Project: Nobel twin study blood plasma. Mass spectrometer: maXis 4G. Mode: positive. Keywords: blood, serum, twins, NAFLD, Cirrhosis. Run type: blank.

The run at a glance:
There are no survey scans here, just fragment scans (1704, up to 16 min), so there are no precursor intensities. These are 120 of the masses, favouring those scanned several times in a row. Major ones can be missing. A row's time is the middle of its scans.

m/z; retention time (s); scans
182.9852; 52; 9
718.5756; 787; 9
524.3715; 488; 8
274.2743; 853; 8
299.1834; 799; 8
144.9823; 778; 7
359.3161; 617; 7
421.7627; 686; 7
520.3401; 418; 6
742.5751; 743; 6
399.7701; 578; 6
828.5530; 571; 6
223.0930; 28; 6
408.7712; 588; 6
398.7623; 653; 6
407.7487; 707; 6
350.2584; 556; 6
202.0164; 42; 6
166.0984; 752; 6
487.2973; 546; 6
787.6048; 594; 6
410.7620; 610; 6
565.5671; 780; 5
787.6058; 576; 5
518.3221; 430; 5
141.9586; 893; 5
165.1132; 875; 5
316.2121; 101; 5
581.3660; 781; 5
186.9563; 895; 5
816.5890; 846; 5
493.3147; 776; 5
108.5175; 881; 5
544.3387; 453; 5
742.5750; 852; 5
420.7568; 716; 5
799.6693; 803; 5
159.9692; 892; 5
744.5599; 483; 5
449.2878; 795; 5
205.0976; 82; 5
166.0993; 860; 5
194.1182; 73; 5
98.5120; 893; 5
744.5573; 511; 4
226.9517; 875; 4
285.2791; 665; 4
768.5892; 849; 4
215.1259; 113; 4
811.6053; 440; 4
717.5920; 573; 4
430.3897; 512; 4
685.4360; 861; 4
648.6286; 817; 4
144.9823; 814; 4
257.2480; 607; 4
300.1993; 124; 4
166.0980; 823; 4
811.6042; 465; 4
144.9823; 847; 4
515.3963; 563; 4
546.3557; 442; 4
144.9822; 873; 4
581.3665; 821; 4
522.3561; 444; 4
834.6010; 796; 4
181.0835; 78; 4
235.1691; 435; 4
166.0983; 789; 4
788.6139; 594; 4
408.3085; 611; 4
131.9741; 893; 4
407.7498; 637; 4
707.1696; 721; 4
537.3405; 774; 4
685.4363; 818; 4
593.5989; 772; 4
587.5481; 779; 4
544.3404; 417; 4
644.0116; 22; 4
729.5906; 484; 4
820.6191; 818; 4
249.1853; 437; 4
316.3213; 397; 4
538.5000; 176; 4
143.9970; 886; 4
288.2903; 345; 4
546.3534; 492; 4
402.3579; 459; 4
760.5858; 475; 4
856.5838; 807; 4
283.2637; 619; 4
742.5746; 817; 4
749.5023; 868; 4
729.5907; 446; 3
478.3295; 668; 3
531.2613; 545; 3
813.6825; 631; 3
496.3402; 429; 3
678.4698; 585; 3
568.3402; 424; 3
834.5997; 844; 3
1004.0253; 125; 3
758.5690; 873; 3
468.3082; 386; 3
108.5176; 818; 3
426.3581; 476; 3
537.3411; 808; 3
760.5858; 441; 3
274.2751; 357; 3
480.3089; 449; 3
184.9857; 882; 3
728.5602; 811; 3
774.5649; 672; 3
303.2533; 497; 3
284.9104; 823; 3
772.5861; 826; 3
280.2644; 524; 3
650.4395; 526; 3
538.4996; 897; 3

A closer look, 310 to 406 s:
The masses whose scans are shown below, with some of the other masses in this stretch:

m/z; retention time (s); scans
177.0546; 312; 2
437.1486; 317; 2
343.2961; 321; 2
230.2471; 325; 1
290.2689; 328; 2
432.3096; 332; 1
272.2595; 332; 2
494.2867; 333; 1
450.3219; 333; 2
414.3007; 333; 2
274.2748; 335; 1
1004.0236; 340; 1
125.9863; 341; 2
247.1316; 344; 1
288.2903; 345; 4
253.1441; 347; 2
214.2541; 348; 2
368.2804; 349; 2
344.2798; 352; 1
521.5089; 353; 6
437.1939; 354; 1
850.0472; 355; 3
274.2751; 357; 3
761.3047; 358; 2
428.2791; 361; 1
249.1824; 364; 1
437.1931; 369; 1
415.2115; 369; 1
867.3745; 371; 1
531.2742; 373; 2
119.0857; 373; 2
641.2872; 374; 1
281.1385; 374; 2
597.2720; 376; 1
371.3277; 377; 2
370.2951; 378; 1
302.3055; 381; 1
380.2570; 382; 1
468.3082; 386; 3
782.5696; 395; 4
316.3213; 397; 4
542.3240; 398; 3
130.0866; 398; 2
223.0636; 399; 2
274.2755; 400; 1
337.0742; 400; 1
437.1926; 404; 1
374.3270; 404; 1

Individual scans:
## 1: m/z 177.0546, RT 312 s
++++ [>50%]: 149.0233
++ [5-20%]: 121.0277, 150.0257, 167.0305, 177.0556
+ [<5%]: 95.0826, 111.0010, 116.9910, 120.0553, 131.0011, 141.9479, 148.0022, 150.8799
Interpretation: Composition C10H9O3+; not identified further. A better scan would help confirm this.
Candidates for C10H10O4 [M+H-H2O]+, with the chance of each:
32% Monoethyl phthalate, CCOC(=O)c1ccccc1C(=O)O
68% not listed
Assigned peaks:
177.0556 = C10H9O3+ precursor
149.0233 = C8H5O3+
121.0277 = C7H5O2+

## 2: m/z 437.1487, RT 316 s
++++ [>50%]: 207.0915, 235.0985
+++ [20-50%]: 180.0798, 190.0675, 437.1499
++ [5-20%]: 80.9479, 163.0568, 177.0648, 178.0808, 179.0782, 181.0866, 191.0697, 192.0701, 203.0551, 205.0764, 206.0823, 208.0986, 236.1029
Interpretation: Tentatively Losartan carboxylic acid, CCCCc1nc(Cl)c(C(=O)O)n1Cc1ccc(-c2ccccc2-c2nn[nH]n2)cc1 (C22H21ClN6O2, [M+H]+).
Candidates for C22H21ClN6O2 [M+H]+, with the chance of each:
67% Losartan carboxylic acid, CCCCc1nc(Cl)c(C(=O)O)n1Cc1ccc(-c2ccccc2-c2nn[nH]n2)cc1
33% not listed
Assigned peaks:
437.1499 = C22H22ClN6O2+ precursor
235.0985 = C14H11N4+
207.0915 = C14H11N2+
205.0764 = C14H9N2+

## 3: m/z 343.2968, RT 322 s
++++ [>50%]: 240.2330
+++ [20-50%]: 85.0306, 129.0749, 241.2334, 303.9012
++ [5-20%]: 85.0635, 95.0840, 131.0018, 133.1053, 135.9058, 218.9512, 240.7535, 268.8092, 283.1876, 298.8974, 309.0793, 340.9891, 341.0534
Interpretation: Best ion formula, uncertain: C19H39N2O3+. Some main peaks are unassigned, so the spectrum may be mixed.

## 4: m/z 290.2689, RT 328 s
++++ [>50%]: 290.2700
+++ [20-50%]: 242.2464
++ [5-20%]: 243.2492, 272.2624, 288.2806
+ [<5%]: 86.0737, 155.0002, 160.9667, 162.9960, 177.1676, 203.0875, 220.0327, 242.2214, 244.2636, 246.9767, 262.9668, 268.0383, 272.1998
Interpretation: Best ion formula, uncertain: C16H36NO3+.

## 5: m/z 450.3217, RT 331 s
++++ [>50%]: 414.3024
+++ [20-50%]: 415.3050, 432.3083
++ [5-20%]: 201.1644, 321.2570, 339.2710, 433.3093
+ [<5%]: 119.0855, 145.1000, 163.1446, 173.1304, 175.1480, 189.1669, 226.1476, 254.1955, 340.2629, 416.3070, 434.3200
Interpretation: Tentatively glycodeoxycholic acid, CC(CCC(=O)NCC(=O)O)C1CCC2C3CCC4CC(O)CCC4(C)C3CC(O)C12C (C26H43NO5, [M+H]+). A better scan would help confirm this.
Candidates for C26H43NO5 [M+H]+, with the chance of each:
52% glycodeoxycholic acid, CC(CCC(=O)NCC(=O)O)C1CCC2C3CCC4CC(O)CCC4(C)C3CC(O)C12C
7% Glycohyodeoxycholic acid, CC(CCC(=O)NCC(=O)O)C1CCC2C3CC(O)C4CC(O)CCC4(C)C3CCC12C
41% not listed
Assigned peaks:
414.3024 = C26H40NO3+
321.2570 = C24H33+
201.1644 = C15H21+

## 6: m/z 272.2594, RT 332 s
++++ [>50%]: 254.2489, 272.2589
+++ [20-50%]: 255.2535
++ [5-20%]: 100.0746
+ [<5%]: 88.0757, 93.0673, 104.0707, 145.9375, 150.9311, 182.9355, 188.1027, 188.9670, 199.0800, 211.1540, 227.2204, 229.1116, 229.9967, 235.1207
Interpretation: Ion C16H34NO2+, likely [M+H]+ of C16H33NO2; structure open. A better scan would help confirm this.
Assigned peaks:
272.2589 = C16H34NO2+ precursor
254.2489 = C16H32NO+
88.0757 = C4H10NO+

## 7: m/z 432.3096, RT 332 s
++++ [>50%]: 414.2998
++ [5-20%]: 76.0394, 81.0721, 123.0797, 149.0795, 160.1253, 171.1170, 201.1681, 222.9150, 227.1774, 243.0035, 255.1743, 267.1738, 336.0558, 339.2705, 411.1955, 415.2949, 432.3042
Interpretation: Appears at about the same time as scan 5, and together they fit one molecule, C26H43NO5, as [M+H]+ there and [M+H-H2O]+ here. The ion is then C26H42NO4+.
Assigned peaks:
414.2998 = C26H40NO3+
255.1743 = C18H23O+
171.1170 = C13H15+
123.0797 = C8H11O+
76.0394 = C2H6NO2+

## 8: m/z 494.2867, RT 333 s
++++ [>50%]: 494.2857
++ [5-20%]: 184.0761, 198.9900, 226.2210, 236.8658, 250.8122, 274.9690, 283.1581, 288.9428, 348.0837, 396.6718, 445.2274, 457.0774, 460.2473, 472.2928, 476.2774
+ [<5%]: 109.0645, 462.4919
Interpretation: Appears at about the same time as scan 5, and the two masses fit one molecule, C26H43NO5, as [M+H]+ there and [M+2Na-H]+ here. From this scan alone: Precursor loses H2O to 476.2774.

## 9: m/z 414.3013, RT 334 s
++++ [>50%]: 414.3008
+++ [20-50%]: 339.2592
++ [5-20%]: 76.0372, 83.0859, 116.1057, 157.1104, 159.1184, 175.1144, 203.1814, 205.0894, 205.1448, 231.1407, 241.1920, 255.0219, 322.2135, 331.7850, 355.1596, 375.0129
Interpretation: Composition C26H40NO3+; not identified further. A better scan would help confirm this.

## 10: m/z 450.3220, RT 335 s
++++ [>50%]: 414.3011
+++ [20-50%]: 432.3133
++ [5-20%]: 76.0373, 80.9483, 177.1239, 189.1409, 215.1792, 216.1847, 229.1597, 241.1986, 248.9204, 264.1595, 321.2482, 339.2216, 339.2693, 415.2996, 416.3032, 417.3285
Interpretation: Tentatively glycodeoxycholic acid, CC(CCC(=O)NCC(=O)O)C1CCC2C3CCC4CC(O)CCC4(C)C3CC(O)C12C (C26H43NO5, [M+H]+).
Candidates for C26H43NO5 [M+H]+, with the chance of each:
58% glycodeoxycholic acid, CC(CCC(=O)NCC(=O)O)C1CCC2C3CCC4CC(O)CCC4(C)C3CC(O)C12C
4% Glycohyodeoxycholic acid, CC(CCC(=O)NCC(=O)O)C1CCC2C3CC(O)C4CC(O)CCC4(C)C3CCC12C
38% not listed
Assigned peaks:
432.3133 = C26H42NO4+
414.3011 = C26H40NO3+
339.2693 = C24H35O+
264.1595 = C15H22NO3+
229.1597 = C16H21O+
215.1792 = C16H23+

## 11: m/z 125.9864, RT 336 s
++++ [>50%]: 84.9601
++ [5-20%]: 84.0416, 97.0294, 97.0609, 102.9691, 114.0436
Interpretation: Reads as inorganic or metal-containing ion.

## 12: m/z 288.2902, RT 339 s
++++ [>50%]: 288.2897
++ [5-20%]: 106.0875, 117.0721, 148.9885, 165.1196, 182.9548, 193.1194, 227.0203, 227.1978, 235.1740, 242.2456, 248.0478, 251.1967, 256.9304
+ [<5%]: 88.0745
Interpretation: Best ion formula, uncertain: C17H38NO2+.

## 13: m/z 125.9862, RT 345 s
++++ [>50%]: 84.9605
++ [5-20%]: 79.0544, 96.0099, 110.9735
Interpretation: Reads as inorganic or metal-containing ion.

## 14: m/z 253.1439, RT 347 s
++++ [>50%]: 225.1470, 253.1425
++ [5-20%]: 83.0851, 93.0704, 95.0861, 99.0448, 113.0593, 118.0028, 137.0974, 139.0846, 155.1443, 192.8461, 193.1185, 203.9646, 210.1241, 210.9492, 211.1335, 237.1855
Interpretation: By mass alone: 99.0448 C5H7O2+, 95.0861 C7H11+, 93.0704 C7H9+, 83.0851 C6H11+.

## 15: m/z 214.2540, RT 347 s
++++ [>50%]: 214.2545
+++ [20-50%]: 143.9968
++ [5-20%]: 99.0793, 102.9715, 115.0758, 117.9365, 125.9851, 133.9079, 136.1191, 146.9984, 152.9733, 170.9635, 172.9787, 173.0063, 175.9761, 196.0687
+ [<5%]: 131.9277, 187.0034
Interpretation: Best ion formula, uncertain: C14H32N+. A better scan would help confirm this.

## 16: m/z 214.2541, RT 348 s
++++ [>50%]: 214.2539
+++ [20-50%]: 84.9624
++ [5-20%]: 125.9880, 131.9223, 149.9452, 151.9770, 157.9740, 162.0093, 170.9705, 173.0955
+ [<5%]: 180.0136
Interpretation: Best ion formula, uncertain: C14H32N+. A better scan would help confirm this.

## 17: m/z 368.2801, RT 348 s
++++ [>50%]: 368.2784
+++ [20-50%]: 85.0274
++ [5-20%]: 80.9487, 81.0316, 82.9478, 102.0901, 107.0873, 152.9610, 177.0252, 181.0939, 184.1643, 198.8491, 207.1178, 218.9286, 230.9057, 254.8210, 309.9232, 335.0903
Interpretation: Composition C21H38NO4+; not identified further. A better scan would help confirm this.

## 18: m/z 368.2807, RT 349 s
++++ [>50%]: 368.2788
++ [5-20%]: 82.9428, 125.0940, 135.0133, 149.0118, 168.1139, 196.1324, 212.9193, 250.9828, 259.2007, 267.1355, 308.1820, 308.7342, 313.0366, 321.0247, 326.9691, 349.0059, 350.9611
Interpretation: Best ion formula, uncertain: C21H38NO4+. A better scan would help confirm this.

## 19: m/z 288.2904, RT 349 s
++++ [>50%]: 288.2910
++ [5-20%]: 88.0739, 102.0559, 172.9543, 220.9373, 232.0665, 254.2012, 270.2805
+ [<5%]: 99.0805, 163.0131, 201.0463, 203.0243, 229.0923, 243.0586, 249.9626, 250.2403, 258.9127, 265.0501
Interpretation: Composition C17H38NO2+; not identified further.

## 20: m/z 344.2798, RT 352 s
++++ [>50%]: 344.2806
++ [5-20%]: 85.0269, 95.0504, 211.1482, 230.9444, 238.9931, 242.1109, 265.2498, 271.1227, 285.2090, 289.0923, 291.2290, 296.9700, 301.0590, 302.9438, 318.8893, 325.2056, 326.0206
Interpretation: Composition C19H38NO4+; not identified further. A better scan would help confirm this.

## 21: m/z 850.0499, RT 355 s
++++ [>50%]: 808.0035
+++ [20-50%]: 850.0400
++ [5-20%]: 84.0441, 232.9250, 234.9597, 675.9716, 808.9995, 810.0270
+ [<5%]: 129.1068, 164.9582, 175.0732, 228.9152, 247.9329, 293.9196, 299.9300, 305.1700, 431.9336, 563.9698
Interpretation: Precursor loses C3H6 to 808.0035. By mass alone: 84.0441 C4H6NO+.

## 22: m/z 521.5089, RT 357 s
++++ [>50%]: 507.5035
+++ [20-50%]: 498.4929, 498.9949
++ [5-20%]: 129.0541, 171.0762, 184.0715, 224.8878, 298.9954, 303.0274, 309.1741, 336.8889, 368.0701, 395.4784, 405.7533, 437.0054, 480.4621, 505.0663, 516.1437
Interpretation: By mass alone: 171.0762 C7H11N2O3+.

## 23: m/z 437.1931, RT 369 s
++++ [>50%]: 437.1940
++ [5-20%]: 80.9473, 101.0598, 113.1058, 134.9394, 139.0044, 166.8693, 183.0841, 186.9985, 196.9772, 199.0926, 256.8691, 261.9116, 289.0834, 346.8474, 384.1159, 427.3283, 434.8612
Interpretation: Best ion formula, uncertain: C24H30NaO6+. A better scan would help confirm this.

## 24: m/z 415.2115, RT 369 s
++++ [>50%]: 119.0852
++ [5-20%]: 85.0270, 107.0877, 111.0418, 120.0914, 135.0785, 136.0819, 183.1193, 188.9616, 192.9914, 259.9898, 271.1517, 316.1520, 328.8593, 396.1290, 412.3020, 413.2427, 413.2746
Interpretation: Composition C24H31O6+; not identified further.
Candidates for C24H30O6 [M+H]+, with the chance of each:
14% Austinoneol, C=C1C2(C)CC3=C(C)C4(C=CC(=O)OC4(C)C)CCC3(C)C1(C(=O)OC)C(=O)C2O
86% not listed
Assigned peaks:
119.0852 = C9H11+

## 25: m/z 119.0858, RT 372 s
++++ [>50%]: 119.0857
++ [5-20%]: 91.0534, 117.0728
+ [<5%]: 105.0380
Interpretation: Composition C9H11+; not identified further.

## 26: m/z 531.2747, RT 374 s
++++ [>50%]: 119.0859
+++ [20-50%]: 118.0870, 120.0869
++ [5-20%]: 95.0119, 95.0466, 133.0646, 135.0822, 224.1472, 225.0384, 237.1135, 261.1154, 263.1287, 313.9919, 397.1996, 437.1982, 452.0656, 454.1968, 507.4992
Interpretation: By mass alone: 119.0859 C9H11+, 118.0870 C5H12NO2+.

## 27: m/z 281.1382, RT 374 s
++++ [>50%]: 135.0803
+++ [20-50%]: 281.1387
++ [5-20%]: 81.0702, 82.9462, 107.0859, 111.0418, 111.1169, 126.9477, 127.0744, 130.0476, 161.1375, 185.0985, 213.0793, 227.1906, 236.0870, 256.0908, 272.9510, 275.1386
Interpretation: Best ion formula, uncertain: C15H21O5+.

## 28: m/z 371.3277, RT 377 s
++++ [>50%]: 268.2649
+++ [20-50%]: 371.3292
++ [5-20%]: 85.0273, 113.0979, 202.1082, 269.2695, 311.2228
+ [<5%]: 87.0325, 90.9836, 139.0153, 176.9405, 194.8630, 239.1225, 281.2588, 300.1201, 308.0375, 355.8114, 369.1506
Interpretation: Best ion formula, uncertain: C21H43N2O3+.
Assigned peaks:
371.3292 = C21H43N2O3+ precursor
281.2588 = C17H33N2O+
268.2649 = C17H34NO+

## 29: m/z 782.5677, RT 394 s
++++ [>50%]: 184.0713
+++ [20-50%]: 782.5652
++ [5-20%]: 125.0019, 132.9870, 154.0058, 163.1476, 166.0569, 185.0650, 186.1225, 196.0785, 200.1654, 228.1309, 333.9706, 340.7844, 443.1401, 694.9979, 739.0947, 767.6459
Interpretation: Best ion formula, uncertain: C44H81NO8P+.

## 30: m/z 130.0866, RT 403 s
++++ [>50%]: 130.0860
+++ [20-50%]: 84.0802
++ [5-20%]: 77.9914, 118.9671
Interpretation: Ion C6H12NO2+, likely [M+H]+ of C6H11NO2; structure open.
Candidates for C6H11NO2 [M+H]+, with the chance of each:
11% Pipecolic acid, O=C(O)C1CCCCN1
4% cycloleucine, NC1(C(=O)O)CCCC1
85% not listed
Assigned peaks:
130.0860 = C6H12NO2+ precursor
84.0802 = C5H10N+

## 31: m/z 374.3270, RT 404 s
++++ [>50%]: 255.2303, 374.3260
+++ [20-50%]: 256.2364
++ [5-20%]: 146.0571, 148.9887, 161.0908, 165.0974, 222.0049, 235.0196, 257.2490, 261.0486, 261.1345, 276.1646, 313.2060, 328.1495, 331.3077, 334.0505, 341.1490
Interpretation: Best ion formula, uncertain: C21H44NO4+.

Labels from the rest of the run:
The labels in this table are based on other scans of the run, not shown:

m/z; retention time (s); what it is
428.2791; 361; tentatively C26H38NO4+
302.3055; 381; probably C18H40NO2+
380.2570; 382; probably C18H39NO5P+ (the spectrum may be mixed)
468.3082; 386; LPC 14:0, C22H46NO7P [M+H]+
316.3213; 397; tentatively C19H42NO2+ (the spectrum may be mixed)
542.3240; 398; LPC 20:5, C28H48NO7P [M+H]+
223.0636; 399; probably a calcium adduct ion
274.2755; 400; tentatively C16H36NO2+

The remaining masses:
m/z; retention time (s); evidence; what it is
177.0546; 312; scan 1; probably C10H9O3+
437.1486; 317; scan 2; tentatively Losartan carboxylic acid, C22H21ClN6O2 [M+H]+
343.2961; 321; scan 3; tentatively C19H39N2O3+ (the spectrum may be mixed)
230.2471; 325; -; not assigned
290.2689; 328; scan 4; tentatively C16H36NO3+
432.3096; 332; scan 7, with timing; probably [M+H-H2O]+ of the molecule that gives 450.3219 (tentatively glycodeoxycholic acid)
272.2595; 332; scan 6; probably C16H33NO2 [M+H]+
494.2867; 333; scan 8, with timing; probably [M+2Na-H]+ of the molecule that gives 450.3219 (tentatively glycodeoxycholic acid)
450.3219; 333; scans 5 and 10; tentatively glycodeoxycholic acid, C26H43NO5 [M+H]+
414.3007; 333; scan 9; probably C26H40NO3+
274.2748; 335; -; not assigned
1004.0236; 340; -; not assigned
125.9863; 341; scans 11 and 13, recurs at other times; probably an inorganic or metal-containing ion (perhaps background, or a peak's tail)
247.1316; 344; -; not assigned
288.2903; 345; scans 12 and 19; tentatively C17H38NO2+
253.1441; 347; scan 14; not assigned
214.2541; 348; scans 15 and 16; tentatively C14H32N+
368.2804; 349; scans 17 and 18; probably C21H38NO4+
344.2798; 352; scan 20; probably C19H38NO4+
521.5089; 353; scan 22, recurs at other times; not assigned (perhaps background, or a peak's tail)
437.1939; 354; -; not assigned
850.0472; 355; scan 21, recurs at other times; not assigned (perhaps background, or a peak's tail)
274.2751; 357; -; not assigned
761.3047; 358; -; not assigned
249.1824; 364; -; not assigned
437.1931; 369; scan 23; tentatively C24H30NaO6+
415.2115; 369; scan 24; C24H31O6+
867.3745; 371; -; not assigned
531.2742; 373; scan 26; not assigned
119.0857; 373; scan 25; probably C9H11+
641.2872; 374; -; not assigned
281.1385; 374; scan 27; tentatively C15H21O5+
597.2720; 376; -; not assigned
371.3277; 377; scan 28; tentatively C21H43N2O3+
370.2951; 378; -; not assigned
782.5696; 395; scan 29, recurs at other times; tentatively C44H81NO8P+ (perhaps background, or a peak's tail)
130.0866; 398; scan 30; probably C6H11NO2 [M+H]+
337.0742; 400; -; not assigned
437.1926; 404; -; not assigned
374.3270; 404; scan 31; tentatively C21H44NO4+

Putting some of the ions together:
- At 333 s, 3 masses probably come from one molecule, tentatively glycodeoxycholic acid (C26H43NO5): 450.3219 [M+H]+, 432.3096 [M+H-H2O]+ and 494.2867 [M+2Na-H]+.